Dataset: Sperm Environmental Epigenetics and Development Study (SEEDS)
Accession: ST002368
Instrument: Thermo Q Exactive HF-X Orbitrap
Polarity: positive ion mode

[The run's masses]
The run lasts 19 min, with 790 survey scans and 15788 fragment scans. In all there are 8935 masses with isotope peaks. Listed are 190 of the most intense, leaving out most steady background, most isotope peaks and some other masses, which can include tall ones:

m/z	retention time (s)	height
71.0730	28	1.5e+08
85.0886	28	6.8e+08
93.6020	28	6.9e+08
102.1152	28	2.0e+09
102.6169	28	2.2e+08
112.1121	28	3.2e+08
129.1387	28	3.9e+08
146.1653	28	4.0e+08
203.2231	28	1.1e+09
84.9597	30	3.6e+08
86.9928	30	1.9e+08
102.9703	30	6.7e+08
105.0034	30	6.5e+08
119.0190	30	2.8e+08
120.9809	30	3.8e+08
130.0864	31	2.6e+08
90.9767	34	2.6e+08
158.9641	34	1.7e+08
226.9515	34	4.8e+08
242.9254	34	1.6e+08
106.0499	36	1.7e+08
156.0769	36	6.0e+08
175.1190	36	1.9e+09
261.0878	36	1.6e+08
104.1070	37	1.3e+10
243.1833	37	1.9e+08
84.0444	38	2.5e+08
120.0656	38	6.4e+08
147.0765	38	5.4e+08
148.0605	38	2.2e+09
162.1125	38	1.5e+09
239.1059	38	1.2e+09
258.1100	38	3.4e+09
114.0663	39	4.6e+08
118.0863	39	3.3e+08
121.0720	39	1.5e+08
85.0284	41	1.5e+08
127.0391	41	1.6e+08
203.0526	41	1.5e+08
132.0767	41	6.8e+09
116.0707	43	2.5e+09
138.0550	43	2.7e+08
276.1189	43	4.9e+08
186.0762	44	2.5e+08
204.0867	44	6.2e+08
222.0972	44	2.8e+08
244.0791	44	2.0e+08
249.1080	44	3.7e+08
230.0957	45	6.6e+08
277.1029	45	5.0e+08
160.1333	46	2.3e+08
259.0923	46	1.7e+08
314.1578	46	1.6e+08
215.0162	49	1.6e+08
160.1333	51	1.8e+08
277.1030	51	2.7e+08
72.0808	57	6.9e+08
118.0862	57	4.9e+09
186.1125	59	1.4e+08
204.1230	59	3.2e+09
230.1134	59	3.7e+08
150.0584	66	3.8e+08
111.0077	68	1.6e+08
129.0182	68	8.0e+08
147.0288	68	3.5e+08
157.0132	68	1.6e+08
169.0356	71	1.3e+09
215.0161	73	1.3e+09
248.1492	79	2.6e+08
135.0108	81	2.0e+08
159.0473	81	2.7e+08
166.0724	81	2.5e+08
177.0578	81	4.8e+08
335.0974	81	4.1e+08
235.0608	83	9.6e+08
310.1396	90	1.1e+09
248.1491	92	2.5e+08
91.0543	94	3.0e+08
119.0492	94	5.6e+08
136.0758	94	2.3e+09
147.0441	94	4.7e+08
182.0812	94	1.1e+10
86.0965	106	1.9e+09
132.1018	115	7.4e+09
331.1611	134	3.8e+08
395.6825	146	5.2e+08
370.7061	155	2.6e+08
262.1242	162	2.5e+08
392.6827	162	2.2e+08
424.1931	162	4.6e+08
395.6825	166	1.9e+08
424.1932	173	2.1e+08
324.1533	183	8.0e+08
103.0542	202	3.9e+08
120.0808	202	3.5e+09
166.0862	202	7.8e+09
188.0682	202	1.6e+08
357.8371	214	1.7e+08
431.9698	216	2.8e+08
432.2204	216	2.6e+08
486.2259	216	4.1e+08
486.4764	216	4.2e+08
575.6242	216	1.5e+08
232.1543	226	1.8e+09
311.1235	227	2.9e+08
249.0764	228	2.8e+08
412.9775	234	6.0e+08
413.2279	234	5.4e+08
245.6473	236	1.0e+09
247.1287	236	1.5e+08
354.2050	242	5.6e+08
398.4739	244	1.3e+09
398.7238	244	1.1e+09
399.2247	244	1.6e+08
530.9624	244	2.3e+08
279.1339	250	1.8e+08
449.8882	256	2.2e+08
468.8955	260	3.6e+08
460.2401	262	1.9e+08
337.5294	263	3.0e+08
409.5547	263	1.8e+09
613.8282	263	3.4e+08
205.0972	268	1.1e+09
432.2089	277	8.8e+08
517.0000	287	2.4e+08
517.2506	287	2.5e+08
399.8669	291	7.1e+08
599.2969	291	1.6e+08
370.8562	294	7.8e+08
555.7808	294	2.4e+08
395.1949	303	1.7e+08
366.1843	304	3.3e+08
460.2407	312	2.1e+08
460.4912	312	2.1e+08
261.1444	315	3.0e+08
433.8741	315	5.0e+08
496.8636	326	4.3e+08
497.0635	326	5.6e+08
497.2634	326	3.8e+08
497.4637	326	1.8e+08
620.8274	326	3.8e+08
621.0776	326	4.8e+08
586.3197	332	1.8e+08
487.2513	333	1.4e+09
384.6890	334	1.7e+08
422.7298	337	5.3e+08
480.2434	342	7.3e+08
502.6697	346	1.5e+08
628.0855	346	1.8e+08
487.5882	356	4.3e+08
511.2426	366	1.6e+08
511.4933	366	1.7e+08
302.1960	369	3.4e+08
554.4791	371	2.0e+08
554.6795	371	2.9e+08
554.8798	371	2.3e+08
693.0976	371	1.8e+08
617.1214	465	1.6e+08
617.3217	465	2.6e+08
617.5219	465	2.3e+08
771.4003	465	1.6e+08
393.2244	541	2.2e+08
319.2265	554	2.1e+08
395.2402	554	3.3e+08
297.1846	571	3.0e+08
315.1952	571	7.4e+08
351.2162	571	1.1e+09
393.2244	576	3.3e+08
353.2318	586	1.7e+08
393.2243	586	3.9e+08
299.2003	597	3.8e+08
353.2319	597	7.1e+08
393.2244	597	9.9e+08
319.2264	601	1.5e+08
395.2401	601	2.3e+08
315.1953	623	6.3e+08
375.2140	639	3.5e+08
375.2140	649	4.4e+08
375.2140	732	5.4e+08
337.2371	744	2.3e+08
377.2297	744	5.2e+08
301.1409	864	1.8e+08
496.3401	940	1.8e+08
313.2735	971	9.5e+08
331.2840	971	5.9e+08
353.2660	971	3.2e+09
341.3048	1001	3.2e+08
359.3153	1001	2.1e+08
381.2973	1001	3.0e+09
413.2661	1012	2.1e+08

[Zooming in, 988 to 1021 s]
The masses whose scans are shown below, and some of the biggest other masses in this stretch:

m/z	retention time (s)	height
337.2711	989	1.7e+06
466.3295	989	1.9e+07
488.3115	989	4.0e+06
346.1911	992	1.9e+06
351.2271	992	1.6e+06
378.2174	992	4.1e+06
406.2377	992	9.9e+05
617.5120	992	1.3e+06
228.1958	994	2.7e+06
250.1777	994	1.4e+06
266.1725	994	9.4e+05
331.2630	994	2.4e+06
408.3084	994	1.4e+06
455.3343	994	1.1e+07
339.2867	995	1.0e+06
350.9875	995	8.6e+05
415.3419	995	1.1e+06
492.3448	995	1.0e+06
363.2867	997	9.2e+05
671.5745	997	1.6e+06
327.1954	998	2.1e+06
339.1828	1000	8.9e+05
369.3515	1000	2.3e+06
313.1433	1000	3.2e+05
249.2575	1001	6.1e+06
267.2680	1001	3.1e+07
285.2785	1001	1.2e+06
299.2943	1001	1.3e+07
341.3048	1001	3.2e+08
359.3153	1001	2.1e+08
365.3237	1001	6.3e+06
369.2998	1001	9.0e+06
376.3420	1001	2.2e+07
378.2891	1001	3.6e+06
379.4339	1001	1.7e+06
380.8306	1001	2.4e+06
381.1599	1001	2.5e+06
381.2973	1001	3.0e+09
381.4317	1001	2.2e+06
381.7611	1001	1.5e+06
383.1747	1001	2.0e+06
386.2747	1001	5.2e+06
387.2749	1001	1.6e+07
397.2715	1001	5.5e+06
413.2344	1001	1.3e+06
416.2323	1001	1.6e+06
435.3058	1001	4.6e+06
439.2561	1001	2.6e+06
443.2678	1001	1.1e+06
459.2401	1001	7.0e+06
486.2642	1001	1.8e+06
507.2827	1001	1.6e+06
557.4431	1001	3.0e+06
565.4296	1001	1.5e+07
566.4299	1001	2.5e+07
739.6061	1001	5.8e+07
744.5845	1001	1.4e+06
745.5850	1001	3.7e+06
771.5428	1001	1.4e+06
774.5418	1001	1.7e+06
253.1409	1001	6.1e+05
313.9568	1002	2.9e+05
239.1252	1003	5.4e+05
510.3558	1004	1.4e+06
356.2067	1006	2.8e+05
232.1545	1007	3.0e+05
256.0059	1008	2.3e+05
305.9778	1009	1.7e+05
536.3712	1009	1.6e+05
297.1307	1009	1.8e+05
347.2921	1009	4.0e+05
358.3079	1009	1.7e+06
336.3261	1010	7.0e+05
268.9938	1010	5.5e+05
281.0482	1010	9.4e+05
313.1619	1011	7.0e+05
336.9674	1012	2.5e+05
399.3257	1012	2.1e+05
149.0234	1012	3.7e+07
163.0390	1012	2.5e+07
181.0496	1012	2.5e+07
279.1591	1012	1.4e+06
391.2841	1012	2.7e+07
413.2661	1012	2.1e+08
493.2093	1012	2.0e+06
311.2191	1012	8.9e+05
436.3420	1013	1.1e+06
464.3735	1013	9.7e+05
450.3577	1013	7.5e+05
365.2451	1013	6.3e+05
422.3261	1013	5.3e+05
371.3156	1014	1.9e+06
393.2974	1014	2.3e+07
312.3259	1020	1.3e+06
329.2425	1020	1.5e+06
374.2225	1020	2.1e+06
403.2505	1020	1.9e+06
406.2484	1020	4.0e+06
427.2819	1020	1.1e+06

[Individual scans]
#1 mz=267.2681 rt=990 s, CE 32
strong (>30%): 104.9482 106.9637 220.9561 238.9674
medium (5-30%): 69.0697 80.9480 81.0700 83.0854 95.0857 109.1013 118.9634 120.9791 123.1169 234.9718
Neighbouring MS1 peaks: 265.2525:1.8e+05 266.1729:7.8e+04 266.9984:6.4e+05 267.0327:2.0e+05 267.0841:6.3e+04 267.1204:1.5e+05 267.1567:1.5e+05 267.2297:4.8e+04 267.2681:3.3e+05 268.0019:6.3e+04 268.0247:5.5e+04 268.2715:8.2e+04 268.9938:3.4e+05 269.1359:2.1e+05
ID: Best ion formula, uncertain: C18H35O+. Some main peaks are unassigned, so the spectrum may be mixed. The spectrum may be mixed.

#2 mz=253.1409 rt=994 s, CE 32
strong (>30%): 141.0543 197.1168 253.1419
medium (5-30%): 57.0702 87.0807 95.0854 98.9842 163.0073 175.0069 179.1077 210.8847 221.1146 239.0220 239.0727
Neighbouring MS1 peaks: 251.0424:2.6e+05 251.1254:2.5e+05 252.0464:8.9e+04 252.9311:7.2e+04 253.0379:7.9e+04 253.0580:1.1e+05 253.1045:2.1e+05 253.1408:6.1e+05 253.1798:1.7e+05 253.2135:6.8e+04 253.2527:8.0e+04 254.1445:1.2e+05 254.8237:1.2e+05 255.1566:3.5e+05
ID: Best ion formula, uncertain: C12H22NaO4+. The spectrum may be mixed.
Possible structures for C12H22O4 [M+Na]+ (probability): Dodecanedioic acid, O=C(O)CCCCCCCCCCC(=O)O (0.40) | none of these (0.60)
Assigned peaks: 57.0702 = C4H9+ | 87.0807 = C5H11O+ | 95.0854 = C7H11+ | 141.0543 = C7H9O3+ | 179.1077 = C11H15O2+ | 197.1168 = C11H17O3+ | 221.1146 = C11H18NaO3+ (loss of CH4O) | 253.1419 = C12H22NaO4+ (precursor)

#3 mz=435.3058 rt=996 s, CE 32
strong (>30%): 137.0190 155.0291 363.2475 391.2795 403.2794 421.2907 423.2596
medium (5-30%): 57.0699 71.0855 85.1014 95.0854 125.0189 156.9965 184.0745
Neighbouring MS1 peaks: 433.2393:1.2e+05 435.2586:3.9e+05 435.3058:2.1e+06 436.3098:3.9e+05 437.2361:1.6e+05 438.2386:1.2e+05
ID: Neutral losses: CH4O to 403.2794. Small ions: 95.0854 C7H11+, 85.1014 C6H13+, 71.0855 C5H11+, 57.0699 C4H9+. Formula: undetermined. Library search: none.

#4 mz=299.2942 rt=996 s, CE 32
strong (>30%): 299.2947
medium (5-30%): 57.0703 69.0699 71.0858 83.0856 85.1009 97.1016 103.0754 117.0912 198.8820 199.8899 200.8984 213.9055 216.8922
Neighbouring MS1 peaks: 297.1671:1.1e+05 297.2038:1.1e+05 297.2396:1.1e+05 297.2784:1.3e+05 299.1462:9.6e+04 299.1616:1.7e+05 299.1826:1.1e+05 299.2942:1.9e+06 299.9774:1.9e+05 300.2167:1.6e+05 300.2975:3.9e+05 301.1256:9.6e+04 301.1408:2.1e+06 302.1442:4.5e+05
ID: Ion C19H39O2+, likely [M+H]+ of C19H38O2; structure open.
Assigned peaks: 57.0703 = C4H9+ | 69.0699 = C5H9+ | 71.0858 = C5H11+ | 83.0856 = C6H11+ | 85.1009 = C6H13+ | 97.1016 = C7H13+ | 103.0754 = C5H11O2+ | 117.0912 = C6H13O2+ | 299.2947 = C19H39O2+ (precursor)

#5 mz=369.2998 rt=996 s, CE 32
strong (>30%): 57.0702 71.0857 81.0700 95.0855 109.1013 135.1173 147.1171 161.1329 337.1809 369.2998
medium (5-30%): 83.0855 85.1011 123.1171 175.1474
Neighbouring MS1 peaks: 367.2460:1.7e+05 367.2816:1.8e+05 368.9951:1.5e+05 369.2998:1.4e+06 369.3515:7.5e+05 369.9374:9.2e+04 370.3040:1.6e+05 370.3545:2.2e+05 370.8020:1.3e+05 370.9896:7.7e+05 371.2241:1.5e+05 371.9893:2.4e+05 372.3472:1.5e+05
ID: Ion formula C22H41O4+; adduct and structure open.
Assigned peaks: 57.0702 = C4H9+ | 71.0857 = C5H11+ | 81.0700 = C6H9+ | 83.0855 = C6H11+ | 85.1011 = C6H13+ | 95.0855 = C7H11+ | 109.1013 = C8H13+ | 123.1171 = C9H15+ | 135.1173 = C10H15+ | 147.1171 = C11H15+ | 161.1329 = C12H17+ | 175.1474 = C13H19+ | 369.2998 = C22H41O4+ (precursor)

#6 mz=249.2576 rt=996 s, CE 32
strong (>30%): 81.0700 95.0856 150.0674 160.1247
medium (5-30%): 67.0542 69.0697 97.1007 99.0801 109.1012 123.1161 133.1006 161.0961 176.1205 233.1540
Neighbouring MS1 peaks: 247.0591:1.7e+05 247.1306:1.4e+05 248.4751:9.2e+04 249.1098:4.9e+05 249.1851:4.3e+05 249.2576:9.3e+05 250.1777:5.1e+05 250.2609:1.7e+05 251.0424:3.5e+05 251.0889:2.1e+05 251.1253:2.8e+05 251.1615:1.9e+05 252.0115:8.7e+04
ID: Ion formula C18H33+; adduct and structure open.

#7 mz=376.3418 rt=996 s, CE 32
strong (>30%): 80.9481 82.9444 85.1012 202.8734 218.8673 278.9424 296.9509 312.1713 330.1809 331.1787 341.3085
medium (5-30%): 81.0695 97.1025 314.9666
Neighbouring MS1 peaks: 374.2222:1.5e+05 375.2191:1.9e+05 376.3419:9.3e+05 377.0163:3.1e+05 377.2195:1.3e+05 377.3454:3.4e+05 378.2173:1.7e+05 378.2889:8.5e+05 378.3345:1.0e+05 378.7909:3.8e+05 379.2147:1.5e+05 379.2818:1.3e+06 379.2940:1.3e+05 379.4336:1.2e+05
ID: Best ion formula, uncertain: C21H46NO4+. Some main peaks are unassigned, so the spectrum may be mixed.

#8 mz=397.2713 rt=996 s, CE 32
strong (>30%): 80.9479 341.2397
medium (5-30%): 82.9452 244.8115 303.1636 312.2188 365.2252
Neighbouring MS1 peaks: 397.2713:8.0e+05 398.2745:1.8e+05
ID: Elutes with scan 7, and together they fit one molecule, C21H42O4, as [M+NH4]+ there and [M+K]+ here. That would make the ion C21H42KO4+.

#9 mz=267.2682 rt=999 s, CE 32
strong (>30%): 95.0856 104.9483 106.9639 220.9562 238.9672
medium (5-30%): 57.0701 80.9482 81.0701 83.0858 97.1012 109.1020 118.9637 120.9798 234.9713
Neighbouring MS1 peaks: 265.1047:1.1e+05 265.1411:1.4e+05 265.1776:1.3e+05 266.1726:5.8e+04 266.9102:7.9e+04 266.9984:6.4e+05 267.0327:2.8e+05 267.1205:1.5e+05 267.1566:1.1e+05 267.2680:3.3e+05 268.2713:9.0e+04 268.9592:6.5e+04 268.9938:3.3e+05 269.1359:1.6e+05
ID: Best ion formula, uncertain: C18H35O+. Some main peaks are unassigned, so the spectrum may be mixed. The spectrum may be mixed.

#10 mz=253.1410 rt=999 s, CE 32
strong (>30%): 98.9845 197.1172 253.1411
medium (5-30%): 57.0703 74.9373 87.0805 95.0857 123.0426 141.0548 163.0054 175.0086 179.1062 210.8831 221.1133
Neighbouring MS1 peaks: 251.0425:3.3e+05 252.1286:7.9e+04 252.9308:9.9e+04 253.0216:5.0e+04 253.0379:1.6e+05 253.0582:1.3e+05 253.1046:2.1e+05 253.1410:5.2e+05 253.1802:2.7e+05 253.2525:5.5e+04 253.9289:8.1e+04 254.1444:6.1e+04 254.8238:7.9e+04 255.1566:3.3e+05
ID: Best ion formula, uncertain: C12H22NaO4+. The spectrum may be mixed.
Possible structures for C12H22O4 [M+Na]+ (probability): Dodecanedioic acid, O=C(O)CCCCCCCCCCC(=O)O (0.40) | none of these (0.60)
Assigned peaks: 57.0703 = C4H9+ | 87.0805 = C5H11O+ | 95.0857 = C7H11+ | 123.0426 = C5H8NaO2+ | 141.0548 = C7H9O3+ | 179.1062 = C11H15O2+ | 197.1172 = C11H17O3+ | 253.1411 = C12H22NaO4+ (precursor)

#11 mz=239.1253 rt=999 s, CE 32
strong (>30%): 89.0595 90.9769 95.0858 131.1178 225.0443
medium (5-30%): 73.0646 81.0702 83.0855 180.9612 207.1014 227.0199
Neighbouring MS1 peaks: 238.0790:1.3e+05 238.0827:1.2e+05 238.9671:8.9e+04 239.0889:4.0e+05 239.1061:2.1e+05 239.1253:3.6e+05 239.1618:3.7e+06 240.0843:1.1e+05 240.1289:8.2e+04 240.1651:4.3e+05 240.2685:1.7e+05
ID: Likely metal adduct ion. This scan alone may not settle the call. The spectrum may be mixed.

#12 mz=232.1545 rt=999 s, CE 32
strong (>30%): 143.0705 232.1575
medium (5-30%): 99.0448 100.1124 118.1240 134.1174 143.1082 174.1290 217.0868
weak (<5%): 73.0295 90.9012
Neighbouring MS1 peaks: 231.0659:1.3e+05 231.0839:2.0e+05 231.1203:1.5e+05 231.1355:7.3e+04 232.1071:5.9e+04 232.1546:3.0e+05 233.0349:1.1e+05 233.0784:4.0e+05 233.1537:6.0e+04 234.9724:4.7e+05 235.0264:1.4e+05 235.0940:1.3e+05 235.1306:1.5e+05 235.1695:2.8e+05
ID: Neutral losses: C5H8O4 to 100.1124. Small ions: 143.0705 C7H11O3+, 134.1174 C6H16NO2+, 100.1124 C6H14N+. Tentative formulas, best first: C11H22NO4+ 0.48. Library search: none.

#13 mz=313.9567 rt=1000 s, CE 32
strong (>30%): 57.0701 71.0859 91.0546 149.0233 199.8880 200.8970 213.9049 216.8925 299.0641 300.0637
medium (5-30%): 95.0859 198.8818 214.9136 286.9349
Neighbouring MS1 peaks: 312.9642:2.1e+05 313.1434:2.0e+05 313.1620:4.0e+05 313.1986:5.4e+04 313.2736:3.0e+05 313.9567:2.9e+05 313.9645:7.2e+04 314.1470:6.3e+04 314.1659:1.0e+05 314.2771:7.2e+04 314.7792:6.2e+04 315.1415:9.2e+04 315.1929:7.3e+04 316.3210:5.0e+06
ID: Small ions: 95.0859 C7H11+, 91.0546 C7H7+, 71.0859 C5H11+, 57.0701 C4H9+. Formula: undetermined. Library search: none. The spectrum may be mixed.

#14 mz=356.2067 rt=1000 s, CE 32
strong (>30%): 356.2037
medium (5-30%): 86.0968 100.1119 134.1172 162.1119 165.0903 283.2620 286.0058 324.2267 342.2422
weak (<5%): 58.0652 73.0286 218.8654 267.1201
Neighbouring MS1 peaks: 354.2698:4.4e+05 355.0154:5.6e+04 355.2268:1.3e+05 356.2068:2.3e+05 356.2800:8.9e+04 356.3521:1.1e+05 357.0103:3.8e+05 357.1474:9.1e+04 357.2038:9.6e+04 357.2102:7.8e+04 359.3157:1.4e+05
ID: Small ions: 134.1172 C6H16NO2+, 100.1119 C6H14N+, 86.0968 C5H12N+, 73.0286 C3H5O2+, 58.0652 C3H8N+. Formula: undetermined. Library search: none.

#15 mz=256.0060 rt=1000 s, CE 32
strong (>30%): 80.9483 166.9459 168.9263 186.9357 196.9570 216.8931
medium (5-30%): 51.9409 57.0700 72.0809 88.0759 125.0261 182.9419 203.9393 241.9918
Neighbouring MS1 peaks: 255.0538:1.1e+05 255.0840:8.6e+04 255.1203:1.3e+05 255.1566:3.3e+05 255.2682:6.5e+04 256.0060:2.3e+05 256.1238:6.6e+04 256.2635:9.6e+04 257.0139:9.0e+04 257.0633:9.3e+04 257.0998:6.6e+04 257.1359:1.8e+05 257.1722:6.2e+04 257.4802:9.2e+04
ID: Likely inorganic or metal-containing ion.

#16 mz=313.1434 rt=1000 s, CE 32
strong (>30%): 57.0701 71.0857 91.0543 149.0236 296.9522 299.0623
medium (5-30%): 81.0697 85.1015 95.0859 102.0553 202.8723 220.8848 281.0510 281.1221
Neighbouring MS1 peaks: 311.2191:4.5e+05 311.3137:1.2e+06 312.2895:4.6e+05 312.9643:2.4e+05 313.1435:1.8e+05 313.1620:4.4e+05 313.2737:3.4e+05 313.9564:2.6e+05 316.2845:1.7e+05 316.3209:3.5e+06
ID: Small ions: 102.0553 C4H8NO2+, 95.0859 C7H11+, 91.0543 C7H7+, 85.1015 C6H13+, 81.0697 C6H9+, 71.0857 C5H11+, 57.0701 C4H9+. Formula: undetermined. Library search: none. The spectrum may be mixed.

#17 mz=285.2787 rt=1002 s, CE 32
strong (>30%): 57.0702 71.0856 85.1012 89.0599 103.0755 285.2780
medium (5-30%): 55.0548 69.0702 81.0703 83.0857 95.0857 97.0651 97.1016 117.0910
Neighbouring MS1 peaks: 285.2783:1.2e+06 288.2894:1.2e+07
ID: [M+H]+ of C18H36O2; a weak lead is stearic acid, CCCCCCCCCCCCCCCCCC(=O)O or something close to it. Class: Fatty Acyls.
Assigned peaks: 55.0548 = C4H7+ | 57.0702 = C4H9+ | 69.0702 = C5H9+ | 71.0856 = C5H11+ | 81.0703 = C6H9+ | 83.0857 = C6H11+ | 85.1012 = C6H13+ | 95.0857 = C7H11+ | 97.0651 = C6H9O+ | 97.1016 = C7H13+ | 103.0755 = C5H11O2+ | 117.0910 = C6H13O2+ | 285.2780 = C18H37O2+ (precursor)

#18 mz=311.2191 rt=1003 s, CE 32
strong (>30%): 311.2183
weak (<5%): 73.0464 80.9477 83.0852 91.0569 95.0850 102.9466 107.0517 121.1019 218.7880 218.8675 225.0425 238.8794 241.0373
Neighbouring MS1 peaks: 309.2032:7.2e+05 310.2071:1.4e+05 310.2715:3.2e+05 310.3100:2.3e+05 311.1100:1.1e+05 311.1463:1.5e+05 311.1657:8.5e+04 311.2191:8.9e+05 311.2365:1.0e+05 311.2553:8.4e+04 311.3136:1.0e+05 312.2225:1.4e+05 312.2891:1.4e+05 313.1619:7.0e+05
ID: Likely siloxane background ion.

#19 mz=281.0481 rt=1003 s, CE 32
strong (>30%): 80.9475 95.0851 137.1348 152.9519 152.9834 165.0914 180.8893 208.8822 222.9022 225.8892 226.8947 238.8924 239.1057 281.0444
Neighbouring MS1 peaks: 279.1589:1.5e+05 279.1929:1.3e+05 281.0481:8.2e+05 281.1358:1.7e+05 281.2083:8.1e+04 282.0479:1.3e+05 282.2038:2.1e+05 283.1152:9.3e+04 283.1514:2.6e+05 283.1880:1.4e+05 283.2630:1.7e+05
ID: Likely inorganic or metal-containing ion.

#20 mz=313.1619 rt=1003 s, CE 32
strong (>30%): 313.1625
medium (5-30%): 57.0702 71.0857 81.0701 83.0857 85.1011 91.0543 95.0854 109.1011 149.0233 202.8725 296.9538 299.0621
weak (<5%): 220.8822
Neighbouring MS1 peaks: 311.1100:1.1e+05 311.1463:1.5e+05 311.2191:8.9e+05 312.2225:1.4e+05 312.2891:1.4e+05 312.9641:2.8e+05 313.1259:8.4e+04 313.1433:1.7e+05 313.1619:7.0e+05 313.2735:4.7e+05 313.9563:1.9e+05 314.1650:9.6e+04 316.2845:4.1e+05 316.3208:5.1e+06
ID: Small ions: 109.1011 C8H13+, 95.0854 C7H11+, 91.0543 C7H7+, 85.1011 C6H13+, 83.0857 C6H11+, 81.0701 C6H9+, 71.0857 C5H11+, 57.0702 C4H9+. Formula: undetermined. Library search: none. The spectrum may be mixed.

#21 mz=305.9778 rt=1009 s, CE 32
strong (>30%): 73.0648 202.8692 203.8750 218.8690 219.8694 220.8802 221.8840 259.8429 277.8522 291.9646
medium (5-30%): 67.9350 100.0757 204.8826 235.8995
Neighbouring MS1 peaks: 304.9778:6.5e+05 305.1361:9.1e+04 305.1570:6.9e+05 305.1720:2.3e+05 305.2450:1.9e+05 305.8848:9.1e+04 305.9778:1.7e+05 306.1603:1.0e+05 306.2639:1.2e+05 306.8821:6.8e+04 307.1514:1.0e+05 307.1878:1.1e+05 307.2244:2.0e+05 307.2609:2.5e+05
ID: Likely inorganic or metal-containing ion. The spectrum may be mixed.

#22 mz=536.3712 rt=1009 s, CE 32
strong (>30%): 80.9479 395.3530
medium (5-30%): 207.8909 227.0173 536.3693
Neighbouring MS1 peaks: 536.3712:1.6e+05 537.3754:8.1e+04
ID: Ion formula C27H55NO7P+; adduct and structure open. Class: Glycerophospholipids.
Assigned peaks: 395.3530 = C25H47O3+ | 536.3693 = C27H55NO7P+ (precursor)

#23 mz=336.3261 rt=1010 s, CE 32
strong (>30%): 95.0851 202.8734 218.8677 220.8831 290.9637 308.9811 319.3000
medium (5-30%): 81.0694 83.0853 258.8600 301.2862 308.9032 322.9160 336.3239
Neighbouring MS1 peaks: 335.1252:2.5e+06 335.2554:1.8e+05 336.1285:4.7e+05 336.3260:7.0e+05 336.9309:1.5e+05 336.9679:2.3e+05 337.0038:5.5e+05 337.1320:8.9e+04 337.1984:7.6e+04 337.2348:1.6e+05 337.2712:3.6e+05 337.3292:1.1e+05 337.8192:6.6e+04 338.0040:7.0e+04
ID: Ion formula C22H42NO+; adduct and structure open. This scan alone may not settle the call. The spectrum may be mixed.

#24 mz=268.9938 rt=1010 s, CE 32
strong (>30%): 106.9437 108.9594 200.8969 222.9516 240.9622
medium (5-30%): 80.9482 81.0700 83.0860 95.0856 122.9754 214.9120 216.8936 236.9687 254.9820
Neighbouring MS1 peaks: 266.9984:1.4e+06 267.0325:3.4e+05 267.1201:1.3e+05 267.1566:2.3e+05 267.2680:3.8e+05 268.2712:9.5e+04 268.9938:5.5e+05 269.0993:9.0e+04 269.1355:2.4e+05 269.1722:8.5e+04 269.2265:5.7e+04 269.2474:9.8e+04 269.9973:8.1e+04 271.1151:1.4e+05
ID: Likely inorganic or metal-containing ion. The spectrum may be mixed.

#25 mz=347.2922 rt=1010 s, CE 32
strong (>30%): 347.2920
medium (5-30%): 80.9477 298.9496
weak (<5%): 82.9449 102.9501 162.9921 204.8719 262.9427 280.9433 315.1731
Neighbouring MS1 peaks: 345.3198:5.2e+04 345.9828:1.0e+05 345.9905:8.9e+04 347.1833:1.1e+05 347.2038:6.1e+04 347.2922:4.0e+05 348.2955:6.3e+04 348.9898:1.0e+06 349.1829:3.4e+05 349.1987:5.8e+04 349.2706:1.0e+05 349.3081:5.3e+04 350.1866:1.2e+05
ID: Ion formula C21H40NaO2+; adduct and structure open. Another ion of the same compound would help confirm this.

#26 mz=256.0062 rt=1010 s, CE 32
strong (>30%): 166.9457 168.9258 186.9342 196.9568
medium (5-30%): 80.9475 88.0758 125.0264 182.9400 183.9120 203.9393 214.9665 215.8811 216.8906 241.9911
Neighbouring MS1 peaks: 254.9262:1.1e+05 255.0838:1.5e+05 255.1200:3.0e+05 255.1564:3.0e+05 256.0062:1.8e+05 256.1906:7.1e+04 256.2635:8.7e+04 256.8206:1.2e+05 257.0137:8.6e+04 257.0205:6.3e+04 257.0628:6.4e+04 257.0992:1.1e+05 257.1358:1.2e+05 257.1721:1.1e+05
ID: Likely inorganic or metal-containing ion. The spectrum may be mixed.

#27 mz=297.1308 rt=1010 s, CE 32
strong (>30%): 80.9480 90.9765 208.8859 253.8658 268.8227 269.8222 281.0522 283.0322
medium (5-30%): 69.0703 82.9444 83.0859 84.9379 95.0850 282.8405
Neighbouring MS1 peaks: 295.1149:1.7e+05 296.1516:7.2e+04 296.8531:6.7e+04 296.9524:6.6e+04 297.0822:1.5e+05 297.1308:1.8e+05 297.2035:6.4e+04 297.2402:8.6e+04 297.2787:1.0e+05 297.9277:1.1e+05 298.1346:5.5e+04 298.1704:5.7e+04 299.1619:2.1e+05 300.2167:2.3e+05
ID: Small ions: 83.0859 C6H11+, 69.0703 C5H9+. Formula: undetermined. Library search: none. The spectrum may be mixed.

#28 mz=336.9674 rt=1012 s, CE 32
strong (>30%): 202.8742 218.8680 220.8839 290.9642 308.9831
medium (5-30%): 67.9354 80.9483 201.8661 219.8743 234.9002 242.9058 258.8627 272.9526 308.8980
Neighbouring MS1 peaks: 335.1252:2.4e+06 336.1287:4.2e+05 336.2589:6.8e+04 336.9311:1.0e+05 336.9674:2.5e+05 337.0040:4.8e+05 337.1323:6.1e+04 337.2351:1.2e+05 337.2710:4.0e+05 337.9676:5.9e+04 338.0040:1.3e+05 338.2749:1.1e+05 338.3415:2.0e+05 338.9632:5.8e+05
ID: Likely inorganic or metal-containing ion. The spectrum may be mixed.

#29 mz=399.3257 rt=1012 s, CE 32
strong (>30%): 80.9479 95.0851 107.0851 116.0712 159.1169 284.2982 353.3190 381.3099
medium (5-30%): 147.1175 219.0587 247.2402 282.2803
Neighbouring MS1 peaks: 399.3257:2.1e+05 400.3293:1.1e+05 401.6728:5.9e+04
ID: Small ions: 159.1169 C12H15+, 147.1175 C11H15+, 116.0712 C5H10NO2+, 107.0851 C8H11+, 95.0851 C7H11+. Formula: undetermined. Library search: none.

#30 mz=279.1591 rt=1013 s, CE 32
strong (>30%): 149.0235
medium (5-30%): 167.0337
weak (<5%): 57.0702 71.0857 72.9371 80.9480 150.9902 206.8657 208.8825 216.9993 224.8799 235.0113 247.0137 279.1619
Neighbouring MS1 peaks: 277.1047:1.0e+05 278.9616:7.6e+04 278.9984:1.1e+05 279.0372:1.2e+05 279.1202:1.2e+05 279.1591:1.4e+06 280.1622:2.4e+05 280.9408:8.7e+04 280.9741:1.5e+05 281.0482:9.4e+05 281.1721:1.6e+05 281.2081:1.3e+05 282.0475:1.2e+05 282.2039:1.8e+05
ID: Ion formula C16H23O4+; adduct and structure open. This scan alone may not settle the call.
Possible structures for C16H22O4 [M+H]+ (probability): Octyl hydrogen phthalate, CCCCCCCCOC(=O)c1ccccc1C(=O)O (0.10) | Diisobutyl phthalate, CC(C)COC(=O)c1ccccc1C(=O)OCC(C)C (0.07) | MEHP, CCCCC(CC)COC(=O)c1ccccc1C(=O)O (0.06) | Dibutyl phthalate, CCCCOC(=O)c1ccccc1C(=O)OCCCC (0.04) | none of these (0.73)
Assigned peaks: 71.0857 = C5H11+ | 149.0235 = C8H5O3+ | 167.0337 = C8H7O4+ | 279.1619 = C16H23O4+ (precursor)

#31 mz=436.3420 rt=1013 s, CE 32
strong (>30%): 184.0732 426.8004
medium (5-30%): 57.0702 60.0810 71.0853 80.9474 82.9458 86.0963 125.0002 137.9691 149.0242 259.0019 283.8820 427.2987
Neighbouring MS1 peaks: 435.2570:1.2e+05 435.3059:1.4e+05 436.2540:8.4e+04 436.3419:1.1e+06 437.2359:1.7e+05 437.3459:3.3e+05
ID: Small ions: 86.0963 C5H12N+, 71.0853 C5H11+, 60.0810 C3H10N+, 57.0702 C4H9+. Formula: undetermined. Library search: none.

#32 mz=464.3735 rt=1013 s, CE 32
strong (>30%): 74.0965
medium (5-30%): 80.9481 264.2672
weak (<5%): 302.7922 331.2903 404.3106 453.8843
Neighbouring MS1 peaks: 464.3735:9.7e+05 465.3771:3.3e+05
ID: Best ion formula, uncertain: C28H50NO4+.
Assigned peaks: 74.0965 = C4H12N+

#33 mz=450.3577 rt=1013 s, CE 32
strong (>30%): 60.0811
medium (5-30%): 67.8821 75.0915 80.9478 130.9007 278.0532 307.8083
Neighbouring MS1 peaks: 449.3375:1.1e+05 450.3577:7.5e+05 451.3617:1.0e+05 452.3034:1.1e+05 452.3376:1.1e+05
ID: Best ion formula, uncertain: C27H48NO4+.
Assigned peaks: 60.0811 = C3H10N+

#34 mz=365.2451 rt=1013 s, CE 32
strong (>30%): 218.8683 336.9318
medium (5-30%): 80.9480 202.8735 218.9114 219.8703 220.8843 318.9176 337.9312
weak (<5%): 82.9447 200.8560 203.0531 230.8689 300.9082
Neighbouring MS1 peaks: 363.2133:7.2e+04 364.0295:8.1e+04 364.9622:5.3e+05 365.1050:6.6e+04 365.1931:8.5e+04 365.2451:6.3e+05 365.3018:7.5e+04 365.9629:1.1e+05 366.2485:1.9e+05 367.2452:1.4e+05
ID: Best ion formula, uncertain: C23H34NaO2+. Another ion of the same compound would help confirm this. Some main peaks are unassigned, so the spectrum may be mixed. The spectrum may be mixed.

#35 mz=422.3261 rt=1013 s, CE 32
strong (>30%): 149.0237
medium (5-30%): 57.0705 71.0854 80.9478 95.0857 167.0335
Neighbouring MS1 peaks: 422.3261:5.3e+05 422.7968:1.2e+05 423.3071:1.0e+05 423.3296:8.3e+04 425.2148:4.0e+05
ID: Ion C25H44NO4+, likely [M+NH4]+ of C25H40O4; structure open. Class: Benzene and substituted derivatives.
Assigned peaks: 57.0705 = C4H9+ | 71.0854 = C5H11+ | 95.0857 = C7H11+ | 149.0237 = C8H5O3+ | 167.0335 = C8H7O4+

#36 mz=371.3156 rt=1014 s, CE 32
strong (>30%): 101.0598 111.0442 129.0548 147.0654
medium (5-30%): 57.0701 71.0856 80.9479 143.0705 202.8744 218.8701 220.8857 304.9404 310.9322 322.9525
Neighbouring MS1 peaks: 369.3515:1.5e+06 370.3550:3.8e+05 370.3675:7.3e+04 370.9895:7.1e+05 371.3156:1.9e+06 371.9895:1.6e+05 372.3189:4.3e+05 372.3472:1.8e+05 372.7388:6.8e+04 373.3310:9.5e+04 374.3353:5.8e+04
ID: C22H42O4, [M+H]+: Di(2-ethylhexyl) adipate or an isomer (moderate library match). C(OC(=O)CCCCC(=O)OCC(CC)CCCC)C(CC)CCCC.
Assigned peaks: 57.0701 = C4H9+ | 71.0856 = C5H11+ | 101.0598 = C5H9O2+ | 111.0442 = C6H7O2+ | 129.0548 = C6H9O3+ | 147.0654 = C6H11O4+

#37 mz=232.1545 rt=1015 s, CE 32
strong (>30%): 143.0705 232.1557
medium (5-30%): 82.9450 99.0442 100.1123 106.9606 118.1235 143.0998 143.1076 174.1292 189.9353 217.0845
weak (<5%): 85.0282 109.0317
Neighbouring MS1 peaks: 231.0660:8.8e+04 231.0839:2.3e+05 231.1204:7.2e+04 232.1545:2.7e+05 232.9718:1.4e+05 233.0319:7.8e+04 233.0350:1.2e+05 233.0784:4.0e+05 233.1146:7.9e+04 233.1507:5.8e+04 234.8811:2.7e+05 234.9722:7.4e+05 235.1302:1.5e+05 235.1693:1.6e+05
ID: Best ion formula, uncertain: C11H22NO4+.
Assigned peaks: 99.0442 = C5H7O2+ | 100.1123 = C6H14N+ | 118.1235 = C6H16NO+ | 143.0705 = C7H11O3+ (loss of C4H11NO) | 143.1076 = C8H15O2+ (loss of C3H7NO2) | 232.1557 = C11H22NO4+ (precursor)

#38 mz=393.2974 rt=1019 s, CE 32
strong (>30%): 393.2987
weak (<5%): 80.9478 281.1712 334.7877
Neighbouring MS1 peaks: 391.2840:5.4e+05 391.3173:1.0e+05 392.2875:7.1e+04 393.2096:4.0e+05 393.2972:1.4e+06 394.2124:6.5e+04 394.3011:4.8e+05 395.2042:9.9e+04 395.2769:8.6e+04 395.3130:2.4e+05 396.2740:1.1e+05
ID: Comes out with scan 36, and the two masses fit one molecule, C22H42O4, as [M+H]+ there and [M+Na]+ here. That would make the ion C22H42NaO4+.

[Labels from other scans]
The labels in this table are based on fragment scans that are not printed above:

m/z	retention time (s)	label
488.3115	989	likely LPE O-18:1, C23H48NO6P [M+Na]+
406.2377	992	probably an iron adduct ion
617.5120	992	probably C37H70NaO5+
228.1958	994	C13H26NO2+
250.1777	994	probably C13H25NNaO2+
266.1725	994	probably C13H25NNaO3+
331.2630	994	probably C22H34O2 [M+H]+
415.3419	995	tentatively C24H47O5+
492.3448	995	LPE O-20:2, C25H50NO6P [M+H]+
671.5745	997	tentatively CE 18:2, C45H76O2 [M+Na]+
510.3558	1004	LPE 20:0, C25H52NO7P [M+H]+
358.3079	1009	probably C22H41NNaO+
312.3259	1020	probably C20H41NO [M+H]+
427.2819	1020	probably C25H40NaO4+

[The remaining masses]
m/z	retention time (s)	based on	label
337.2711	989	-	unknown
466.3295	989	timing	probably [M+H]+ of the molecule that gives 488.3115 (likely LPE O-18:1)
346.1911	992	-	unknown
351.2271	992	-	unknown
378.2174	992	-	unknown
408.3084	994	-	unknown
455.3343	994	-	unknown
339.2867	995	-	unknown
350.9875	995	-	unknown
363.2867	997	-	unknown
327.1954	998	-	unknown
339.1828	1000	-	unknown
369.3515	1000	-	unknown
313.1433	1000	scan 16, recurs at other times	unknown (perhaps background, or a peak's tail)
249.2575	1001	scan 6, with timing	probably [M+H-2H2O]+ of the molecule that gives 285.2785 (tentatively stearic acid or an isomer)
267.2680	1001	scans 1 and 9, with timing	probably [M+H-H2O]+ of the molecule that gives 285.2785 (tentatively stearic acid or an isomer)
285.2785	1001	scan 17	tentatively stearic acid or an isomer, C18H36O2 [M+H]+
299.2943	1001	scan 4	probably C19H38O2 [M+H]+
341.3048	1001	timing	probably [M+H-H2O]+ of the molecule that gives 376.3420 (tentatively C21H42O4)
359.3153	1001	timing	probably [M+H]+ of the molecule that gives 376.3420 (tentatively C21H42O4)
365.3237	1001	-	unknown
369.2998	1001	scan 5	C22H41O4+
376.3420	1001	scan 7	tentatively C21H46NO4+ (the spectrum may be mixed), which with 359.3153, 381.2973, 397.2715, 341.3048 and 739.6061 fits [M+NH4]+ of C21H42O4
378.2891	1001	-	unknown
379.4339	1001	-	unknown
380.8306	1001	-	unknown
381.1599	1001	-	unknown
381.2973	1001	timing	probably [M+Na]+ of the molecule that gives 376.3420 (tentatively C21H42O4)
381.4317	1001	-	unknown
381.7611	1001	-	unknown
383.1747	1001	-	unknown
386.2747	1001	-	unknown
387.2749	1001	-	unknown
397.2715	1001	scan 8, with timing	probably [M+K]+ of the molecule that gives 376.3420 (tentatively C21H42O4)
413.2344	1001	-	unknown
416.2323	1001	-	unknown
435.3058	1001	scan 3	unknown
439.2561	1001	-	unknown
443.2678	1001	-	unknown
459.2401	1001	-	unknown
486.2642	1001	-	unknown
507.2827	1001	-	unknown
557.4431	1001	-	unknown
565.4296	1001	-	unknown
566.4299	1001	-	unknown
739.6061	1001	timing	probably [2M+Na]+ of the molecule that gives 376.3420 (tentatively C21H42O4)
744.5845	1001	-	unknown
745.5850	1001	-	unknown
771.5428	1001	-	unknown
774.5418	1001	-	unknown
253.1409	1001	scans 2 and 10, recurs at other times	tentatively C12H22NaO4+ (the spectrum may be mixed) (perhaps background, or a peak's tail)
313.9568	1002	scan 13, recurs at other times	unknown (perhaps background, or a peak's tail)
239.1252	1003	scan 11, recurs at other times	probably a metal adduct ion (perhaps background, or a peak's tail)
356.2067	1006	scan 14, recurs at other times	unknown (perhaps background, or a peak's tail)
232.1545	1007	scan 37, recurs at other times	tentatively C11H22NO4+ (perhaps background, or a peak's tail)
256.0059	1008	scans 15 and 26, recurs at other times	probably an inorganic or metal-containing ion (perhaps background, or a peak's tail)
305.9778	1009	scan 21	probably an inorganic or metal-containing ion
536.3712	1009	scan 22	C27H55NO7P+
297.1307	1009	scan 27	unknown
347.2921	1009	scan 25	probably C21H40NaO2+
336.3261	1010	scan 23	probably C22H42NO+ (the spectrum may be mixed)
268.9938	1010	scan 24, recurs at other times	probably an inorganic or metal-containing ion (perhaps background, or a peak's tail)
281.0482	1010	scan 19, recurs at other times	probably an inorganic or metal-containing ion (perhaps background, or a peak's tail)
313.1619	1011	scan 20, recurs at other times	unknown (perhaps background, or a peak's tail)
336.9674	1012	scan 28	probably an inorganic or metal-containing ion
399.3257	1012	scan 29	unknown
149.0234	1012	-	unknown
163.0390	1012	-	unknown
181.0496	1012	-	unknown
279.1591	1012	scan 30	probably C16H23O4+
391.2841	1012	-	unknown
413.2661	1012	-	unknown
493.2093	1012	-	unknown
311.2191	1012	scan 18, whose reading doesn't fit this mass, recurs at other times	unknown (perhaps background, or a peak's tail)
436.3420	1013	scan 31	unknown
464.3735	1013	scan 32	tentatively C28H50NO4+
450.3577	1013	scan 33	tentatively C27H48NO4+
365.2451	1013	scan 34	tentatively C23H34NaO2+ (the spectrum may be mixed)
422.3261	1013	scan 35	probably C25H40O4 [M+NH4]+
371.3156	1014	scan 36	tentatively Di(2-ethylhexyl) adipate or an isomer, C22H42O4 [M+H]+, usually a lab contaminant
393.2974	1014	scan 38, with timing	probably [M+Na]+ of the molecule that gives 371.3156 (tentatively Di(2-ethylhexyl) adipate or an isomer), usually a lab contaminant
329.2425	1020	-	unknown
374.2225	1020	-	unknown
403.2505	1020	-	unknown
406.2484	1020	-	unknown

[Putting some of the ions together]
- At 989 s, 2 masses probably come from one molecule, likely LPE O-18:1 (C23H48NO6P): 488.3115 [M+Na]+ and 466.3295 [M+H]+.
- At 1001 s, 3 masses probably come from one molecule, tentatively stearic acid or an isomer (C18H36O2): 285.2785 [M+H]+, 267.2680 [M+H-H2O]+ and 249.2575 [M+H-2H2O]+.
- At 1001 s, 6 masses probably come from one molecule, C21H42O4: 376.3420 [M+NH4]+, 359.3153 [M+H]+, 381.2973 [M+Na]+, 397.2715 [M+K]+, 341.3048 [M+H-H2O]+ and 739.6061 [2M+Na]+.
- At 1014 s, 2 masses probably come from one molecule, tentatively Di(2-ethylhexyl) adipate or an isomer (C22H42O4), usually a lab contaminant: 371.3156 [M+H]+ and 393.2974 [M+Na]+.